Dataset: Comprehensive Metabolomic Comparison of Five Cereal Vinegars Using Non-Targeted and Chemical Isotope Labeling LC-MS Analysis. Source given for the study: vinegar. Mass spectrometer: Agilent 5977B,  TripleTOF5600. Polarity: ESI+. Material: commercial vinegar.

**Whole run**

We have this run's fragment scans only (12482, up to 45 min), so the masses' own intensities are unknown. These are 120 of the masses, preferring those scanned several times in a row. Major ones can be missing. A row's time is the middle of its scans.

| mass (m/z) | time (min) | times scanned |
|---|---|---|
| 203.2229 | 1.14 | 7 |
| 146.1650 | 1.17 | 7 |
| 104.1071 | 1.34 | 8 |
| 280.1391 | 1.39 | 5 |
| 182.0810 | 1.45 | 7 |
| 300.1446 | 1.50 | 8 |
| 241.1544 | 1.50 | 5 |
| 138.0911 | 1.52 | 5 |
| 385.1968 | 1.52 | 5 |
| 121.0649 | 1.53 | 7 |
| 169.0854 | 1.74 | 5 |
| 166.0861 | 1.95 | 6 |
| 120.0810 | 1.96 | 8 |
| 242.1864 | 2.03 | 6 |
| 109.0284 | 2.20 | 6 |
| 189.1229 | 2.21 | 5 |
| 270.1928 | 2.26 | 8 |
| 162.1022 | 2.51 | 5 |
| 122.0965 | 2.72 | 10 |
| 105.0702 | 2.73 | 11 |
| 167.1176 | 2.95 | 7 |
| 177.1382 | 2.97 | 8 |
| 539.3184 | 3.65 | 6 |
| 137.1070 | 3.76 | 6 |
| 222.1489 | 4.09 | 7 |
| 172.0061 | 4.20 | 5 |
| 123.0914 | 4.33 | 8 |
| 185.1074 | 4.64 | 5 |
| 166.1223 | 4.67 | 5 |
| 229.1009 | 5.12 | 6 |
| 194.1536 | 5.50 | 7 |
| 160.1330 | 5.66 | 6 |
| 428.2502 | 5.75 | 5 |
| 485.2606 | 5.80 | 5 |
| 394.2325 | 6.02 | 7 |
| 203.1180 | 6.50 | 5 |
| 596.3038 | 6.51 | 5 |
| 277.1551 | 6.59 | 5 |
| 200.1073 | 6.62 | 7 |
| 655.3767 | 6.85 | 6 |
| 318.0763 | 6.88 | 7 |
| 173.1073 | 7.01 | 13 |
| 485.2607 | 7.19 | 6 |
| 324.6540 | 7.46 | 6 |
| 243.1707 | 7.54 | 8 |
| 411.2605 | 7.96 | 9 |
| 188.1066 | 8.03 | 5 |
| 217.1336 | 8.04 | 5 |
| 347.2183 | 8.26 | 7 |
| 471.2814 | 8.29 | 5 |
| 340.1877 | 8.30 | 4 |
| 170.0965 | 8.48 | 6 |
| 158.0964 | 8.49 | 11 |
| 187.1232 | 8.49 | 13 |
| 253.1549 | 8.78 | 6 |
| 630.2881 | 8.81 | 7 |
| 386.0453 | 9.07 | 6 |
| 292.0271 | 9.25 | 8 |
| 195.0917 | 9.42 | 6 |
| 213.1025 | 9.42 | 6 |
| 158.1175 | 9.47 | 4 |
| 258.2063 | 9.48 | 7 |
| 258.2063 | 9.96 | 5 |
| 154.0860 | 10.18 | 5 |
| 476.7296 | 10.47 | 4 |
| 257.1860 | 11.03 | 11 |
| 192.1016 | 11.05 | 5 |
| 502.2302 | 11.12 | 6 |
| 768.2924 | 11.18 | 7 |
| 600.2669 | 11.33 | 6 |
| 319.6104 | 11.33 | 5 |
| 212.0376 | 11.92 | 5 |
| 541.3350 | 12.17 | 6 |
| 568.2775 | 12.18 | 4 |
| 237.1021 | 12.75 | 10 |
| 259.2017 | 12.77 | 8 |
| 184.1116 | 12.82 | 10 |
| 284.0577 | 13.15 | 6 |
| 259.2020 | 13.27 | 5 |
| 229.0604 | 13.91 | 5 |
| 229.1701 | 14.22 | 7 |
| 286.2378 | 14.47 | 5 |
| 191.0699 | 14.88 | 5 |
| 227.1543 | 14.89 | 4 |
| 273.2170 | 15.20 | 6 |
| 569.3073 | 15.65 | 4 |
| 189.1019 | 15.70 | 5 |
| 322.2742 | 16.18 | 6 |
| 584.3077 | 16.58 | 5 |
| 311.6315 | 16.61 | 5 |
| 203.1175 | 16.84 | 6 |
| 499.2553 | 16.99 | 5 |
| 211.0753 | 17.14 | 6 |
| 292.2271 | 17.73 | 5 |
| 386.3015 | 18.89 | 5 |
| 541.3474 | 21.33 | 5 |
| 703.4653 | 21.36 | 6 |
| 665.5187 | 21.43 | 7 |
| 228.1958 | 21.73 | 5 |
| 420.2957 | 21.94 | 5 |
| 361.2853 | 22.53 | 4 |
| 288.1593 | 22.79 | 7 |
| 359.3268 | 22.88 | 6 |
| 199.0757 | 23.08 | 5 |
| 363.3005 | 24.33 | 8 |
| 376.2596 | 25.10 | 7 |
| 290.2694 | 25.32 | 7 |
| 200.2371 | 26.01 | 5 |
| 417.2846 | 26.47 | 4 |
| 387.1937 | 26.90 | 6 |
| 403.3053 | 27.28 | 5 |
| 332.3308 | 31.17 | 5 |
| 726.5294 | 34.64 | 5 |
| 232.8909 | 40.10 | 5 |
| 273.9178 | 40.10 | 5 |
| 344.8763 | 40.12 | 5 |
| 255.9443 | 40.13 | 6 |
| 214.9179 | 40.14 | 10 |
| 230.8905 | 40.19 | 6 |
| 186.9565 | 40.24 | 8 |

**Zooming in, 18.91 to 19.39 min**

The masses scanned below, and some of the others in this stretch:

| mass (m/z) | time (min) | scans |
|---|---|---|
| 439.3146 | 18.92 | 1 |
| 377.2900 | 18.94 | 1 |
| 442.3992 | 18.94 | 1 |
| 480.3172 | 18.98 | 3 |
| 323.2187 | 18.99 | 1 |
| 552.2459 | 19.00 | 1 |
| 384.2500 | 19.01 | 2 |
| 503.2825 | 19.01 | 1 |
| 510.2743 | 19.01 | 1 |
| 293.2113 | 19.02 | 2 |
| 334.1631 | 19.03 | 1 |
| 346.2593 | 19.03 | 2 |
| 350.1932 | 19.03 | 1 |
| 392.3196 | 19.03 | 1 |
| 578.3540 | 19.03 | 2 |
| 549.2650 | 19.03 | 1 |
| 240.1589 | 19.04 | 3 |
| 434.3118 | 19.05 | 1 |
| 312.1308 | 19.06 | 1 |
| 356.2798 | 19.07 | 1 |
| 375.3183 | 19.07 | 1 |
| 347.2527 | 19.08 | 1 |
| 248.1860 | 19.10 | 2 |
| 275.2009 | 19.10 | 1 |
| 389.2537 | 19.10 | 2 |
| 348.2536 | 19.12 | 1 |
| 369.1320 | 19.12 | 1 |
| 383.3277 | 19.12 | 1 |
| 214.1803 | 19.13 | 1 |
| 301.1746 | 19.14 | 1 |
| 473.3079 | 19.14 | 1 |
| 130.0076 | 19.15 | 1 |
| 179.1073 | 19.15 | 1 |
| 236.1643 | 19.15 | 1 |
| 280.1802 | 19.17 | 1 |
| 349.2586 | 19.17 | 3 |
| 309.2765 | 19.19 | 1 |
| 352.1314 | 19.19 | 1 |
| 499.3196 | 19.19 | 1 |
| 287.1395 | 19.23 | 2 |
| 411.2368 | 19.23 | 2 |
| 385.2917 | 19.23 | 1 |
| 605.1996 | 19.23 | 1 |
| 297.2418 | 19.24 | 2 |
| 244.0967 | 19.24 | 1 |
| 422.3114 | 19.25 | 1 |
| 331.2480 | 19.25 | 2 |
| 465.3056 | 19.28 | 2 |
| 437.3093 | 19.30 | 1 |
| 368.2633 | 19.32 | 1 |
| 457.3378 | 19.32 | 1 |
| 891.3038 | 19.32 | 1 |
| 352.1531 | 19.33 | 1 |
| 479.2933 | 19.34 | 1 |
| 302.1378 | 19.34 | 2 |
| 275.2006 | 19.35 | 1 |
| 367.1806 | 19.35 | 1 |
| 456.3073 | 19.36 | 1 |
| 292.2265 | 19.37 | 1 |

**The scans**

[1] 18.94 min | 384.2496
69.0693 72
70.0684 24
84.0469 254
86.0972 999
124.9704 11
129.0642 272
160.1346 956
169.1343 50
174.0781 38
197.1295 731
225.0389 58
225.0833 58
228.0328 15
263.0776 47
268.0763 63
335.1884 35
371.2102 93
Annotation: Tentative composition C19H34N3O5+. Estimated probability 0.87.
Annotated peaks:
69.0693: C5H9+
86.0972: C5H12N+
160.1346: C8H18NO2+
169.1343: C9H17N2O+
197.1295: C10H17N2O2+

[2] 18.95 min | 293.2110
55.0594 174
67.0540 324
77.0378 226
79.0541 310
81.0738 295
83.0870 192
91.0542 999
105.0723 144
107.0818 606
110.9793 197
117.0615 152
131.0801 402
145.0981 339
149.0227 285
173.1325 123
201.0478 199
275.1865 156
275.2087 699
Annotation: The ion is C18H29O3+.

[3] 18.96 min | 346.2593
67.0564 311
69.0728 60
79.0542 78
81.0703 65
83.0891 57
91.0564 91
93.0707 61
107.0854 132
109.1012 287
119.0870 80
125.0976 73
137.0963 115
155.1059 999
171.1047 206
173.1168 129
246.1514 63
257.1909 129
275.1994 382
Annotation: The ion is C18H36NO5+. Estimated probability 1.00.
Annotated peaks:
79.0542: C6H7+
81.0703: C6H9+
93.0707: C7H9+
107.0854: C8H11+
109.1012: C8H13+
119.0870: C9H11+
137.0963: C9H13O+
171.1047: C12H13N+•
173.1168: C9H17O3+
257.1909: C18H25O+
275.1994: C18H27O2+

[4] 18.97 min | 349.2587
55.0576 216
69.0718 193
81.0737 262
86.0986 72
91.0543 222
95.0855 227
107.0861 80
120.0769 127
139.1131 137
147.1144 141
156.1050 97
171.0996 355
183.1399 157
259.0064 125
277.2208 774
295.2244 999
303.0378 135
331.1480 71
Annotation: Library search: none. No confident formula. By mass alone: 139.1131 C9H15O+, 107.0861 C8H11+, 95.0855 C7H11+, 91.0543 C7H7+.

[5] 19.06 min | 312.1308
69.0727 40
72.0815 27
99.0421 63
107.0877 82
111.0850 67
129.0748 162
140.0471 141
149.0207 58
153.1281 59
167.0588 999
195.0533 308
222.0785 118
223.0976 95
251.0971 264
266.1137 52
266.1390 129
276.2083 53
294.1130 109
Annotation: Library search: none. No confident formula.

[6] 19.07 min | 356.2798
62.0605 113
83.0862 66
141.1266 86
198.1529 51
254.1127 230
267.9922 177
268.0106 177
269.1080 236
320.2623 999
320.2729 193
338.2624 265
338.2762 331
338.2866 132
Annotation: Tentative composition C20H38NO4+. Much of the strong signal is not assigned to this ion.

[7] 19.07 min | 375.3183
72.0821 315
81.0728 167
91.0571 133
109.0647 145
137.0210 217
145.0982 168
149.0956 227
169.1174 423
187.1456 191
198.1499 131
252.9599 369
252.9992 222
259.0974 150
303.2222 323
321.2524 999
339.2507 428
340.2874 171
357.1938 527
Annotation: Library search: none. No confident formula. By mass alone: 72.0821 C4H10N+.

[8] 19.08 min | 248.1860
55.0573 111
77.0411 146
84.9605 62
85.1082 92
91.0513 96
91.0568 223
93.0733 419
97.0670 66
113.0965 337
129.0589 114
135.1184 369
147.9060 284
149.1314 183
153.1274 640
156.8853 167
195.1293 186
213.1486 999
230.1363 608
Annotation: Tentative composition C12H26NO4+. Much of the strong signal is not assigned to this ion.

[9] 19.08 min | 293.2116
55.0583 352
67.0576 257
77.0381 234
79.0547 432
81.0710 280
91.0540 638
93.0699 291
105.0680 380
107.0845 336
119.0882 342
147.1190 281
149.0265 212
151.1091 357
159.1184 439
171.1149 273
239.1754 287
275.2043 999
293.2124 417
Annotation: The ion is C18H29O3+.

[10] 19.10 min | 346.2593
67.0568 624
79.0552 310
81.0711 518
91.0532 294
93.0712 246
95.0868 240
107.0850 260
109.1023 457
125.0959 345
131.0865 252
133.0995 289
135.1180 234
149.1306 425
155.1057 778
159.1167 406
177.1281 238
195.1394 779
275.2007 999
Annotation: The ion is C18H36NO5+.

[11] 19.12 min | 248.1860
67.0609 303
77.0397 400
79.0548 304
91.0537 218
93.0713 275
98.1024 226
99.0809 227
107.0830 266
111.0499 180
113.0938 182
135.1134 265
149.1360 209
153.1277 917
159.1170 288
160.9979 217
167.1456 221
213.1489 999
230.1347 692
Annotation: Tentative composition C12H26NO4+. Estimated probability 0.81.
Annotated peaks:
77.0397: C6H5+
79.0548: C6H7+
91.0537: C7H7+
93.0713: C7H9+
99.0809: C6H11O+
153.1277: C10H17O+
159.1170: C12H15+
213.1489: C12H21O3+ (H2O + NH3 lost)

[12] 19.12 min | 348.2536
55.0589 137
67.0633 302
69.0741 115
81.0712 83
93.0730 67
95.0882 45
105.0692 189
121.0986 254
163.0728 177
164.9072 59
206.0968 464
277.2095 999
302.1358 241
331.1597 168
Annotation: Tentative composition C21H34NO3+. Much of the strong signal is not assigned to this ion.

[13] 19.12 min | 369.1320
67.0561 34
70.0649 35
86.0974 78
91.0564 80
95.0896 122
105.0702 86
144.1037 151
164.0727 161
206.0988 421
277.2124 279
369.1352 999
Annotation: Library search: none. No confident formula. By mass alone: 105.0702 C8H9+, 86.0974 C5H12N+, 70.0649 C4H8N+.

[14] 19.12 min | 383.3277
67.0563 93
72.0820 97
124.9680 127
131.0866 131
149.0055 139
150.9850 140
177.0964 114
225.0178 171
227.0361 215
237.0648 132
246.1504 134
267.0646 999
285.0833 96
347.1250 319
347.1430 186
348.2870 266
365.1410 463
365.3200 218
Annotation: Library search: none. No confident formula. Neutral losses: H2O to 365.3200. By mass alone: 131.0866 C10H11+, 72.0820 C4H10N+.

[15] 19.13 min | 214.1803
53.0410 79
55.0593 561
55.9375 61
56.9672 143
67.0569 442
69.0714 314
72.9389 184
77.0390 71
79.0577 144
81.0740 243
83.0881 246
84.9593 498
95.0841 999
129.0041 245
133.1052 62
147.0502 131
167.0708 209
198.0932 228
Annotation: Tentative composition C12H24NO2+. Much of the strong signal is not assigned to this ion.

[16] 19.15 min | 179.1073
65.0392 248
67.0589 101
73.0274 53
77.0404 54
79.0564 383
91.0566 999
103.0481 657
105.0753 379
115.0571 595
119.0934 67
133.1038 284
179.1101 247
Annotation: Tentative composition C11H15O2+. Much of the strong signal is not assigned to this ion.

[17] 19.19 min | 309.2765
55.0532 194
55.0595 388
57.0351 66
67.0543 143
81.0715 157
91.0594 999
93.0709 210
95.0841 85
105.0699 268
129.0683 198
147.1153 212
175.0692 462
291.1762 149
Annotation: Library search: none. No confident formula. By mass alone: 105.0699 C8H9+, 93.0709 C7H9+, 67.0543 C5H7+.

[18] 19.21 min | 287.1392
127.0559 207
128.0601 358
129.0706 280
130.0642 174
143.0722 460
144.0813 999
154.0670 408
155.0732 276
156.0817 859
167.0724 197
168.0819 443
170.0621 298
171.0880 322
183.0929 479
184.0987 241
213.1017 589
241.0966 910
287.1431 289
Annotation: C16H19N2O3+; most likely C16H18N2O3 as [M+H]+. No structure assigned. Estimated probability 0.95.
Annotated peaks:
129.0706: C10H9+
144.0813: C10H10N+
155.0732: C11H9N+•
156.0817: C11H10N+
167.0724: C12H9N+•
168.0819: C12H10N+
183.0929: C12H11N2+
184.0987: C12H12N2+•
213.1017: C13H13N2O+ (C3H6O2 lost)
241.0966: C14H13N2O2+ (C2H6O lost)
287.1431: C16H19N2O3+ (precursor)

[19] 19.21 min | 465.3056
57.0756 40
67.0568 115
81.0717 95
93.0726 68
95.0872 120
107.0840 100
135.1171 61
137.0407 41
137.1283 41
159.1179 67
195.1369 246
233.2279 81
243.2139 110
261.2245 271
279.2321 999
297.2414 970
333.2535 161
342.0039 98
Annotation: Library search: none. No confident formula. By mass alone: 159.1179 C12H15+, 135.1171 C10H15+.

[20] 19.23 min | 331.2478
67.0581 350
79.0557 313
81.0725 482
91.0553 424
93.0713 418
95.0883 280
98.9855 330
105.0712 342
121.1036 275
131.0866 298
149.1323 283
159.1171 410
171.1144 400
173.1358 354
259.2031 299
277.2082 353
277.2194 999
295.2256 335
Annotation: Tentative composition C18H35O5+.

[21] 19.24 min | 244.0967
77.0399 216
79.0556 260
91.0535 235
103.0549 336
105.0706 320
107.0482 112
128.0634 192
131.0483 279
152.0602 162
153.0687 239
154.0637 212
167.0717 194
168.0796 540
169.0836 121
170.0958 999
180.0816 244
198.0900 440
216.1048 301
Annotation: C14H14NO3+; most likely C14H13NO3 as [M+H]+. No structure assigned. Estimated probability 1.00.
Possible structures for C14H13NO3 [M+H]+ (probability):
2-(2-formylpyrrol-1-yl)-3-phenylpropanoic acid, O=Cc1cccn1C(Cc1ccccc1)C(=O)O: 0.49
something else: 0.51
Annotated peaks:
77.0399: C6H5+
79.0556: C6H7+
91.0535: C7H7+
103.0549: C8H7+
105.0706: C8H9+
128.0634: C10H8+•
154.0637: C8H10O3+•
167.0717: C9H11O3+ (C5H3N lost)
170.0958: C12H12N+ (C2H2O3 lost)
180.0816: C13H10N+ (CH2O2 + H2O lost)

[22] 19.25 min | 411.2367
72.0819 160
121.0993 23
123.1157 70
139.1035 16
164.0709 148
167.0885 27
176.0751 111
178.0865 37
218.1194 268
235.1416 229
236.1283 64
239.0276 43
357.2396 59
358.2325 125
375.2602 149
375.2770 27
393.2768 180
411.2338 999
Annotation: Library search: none. No confident formula. Neutral losses: HCl to 375.2602. By mass alone: 72.0819 C4H10N+.

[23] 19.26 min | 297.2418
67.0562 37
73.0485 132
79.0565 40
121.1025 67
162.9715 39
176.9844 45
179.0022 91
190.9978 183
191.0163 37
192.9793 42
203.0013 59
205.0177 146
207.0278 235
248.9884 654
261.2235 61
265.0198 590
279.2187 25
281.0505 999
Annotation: Likely siloxane background ion. Estimated probability 0.95.

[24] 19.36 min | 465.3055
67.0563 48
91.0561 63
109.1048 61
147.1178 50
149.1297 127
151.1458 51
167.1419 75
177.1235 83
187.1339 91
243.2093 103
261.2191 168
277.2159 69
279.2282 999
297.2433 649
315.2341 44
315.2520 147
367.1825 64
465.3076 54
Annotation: C23H45O9+; most likely C23H44O9 as [M+H]+. No structure assigned.

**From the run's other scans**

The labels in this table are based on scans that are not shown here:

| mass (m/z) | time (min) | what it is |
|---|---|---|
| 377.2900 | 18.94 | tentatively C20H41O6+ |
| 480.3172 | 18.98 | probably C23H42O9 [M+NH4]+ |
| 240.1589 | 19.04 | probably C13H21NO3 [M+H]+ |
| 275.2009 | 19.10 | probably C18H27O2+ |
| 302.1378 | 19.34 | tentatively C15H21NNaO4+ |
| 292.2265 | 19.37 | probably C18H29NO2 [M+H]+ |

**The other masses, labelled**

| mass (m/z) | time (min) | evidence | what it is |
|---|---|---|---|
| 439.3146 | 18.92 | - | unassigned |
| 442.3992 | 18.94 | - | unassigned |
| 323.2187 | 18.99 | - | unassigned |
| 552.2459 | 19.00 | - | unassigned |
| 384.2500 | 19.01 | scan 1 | tentatively C19H34N3O5+ |
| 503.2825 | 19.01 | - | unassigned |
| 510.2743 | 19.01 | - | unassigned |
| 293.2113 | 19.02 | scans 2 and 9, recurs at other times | probably C18H29O3+ (perhaps background, or a peak's tail) |
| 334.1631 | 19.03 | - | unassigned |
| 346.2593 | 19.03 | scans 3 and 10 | C18H36NO5+ |
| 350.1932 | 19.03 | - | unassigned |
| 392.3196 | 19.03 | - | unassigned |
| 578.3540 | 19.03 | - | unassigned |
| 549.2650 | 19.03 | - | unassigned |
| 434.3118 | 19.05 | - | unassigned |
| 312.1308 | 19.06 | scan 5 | unassigned |
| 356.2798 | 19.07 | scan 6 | tentatively C20H38NO4+ (the spectrum may be mixed) |
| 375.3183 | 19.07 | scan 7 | unassigned |
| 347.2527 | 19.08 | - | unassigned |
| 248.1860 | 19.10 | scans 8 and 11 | tentatively C12H26NO4+ (the spectrum may be mixed) |
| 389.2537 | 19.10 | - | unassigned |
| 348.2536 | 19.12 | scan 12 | tentatively C21H34NO3+ (the spectrum may be mixed) |
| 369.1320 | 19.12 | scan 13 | unassigned |
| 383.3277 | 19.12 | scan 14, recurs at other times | unassigned (perhaps background, or a peak's tail) |
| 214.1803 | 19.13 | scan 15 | tentatively C12H24NO2+ (the spectrum may be mixed) |
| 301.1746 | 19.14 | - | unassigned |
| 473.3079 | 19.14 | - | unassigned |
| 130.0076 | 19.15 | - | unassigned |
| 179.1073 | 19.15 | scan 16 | tentatively C11H15O2+ (the spectrum may be mixed) |
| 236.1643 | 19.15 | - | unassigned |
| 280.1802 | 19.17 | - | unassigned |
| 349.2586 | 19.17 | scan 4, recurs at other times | unassigned (perhaps background, or a peak's tail) |
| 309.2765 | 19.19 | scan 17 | unassigned |
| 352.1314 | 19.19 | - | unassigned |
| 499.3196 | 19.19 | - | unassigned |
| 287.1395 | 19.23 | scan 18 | probably C16H18N2O3 [M+H]+ |
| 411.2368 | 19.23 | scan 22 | unassigned |
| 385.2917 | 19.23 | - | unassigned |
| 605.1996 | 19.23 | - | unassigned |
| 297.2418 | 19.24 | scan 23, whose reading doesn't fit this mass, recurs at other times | unassigned (perhaps background, or a peak's tail) |
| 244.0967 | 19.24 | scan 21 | probably C14H13NO3 [M+H]+ |
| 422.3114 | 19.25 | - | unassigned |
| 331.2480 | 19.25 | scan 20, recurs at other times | tentatively C18H35O5+ (perhaps background, or a peak's tail) |
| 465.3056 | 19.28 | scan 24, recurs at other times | probably C23H44O9 [M+H]+ (perhaps background, or a peak's tail) |
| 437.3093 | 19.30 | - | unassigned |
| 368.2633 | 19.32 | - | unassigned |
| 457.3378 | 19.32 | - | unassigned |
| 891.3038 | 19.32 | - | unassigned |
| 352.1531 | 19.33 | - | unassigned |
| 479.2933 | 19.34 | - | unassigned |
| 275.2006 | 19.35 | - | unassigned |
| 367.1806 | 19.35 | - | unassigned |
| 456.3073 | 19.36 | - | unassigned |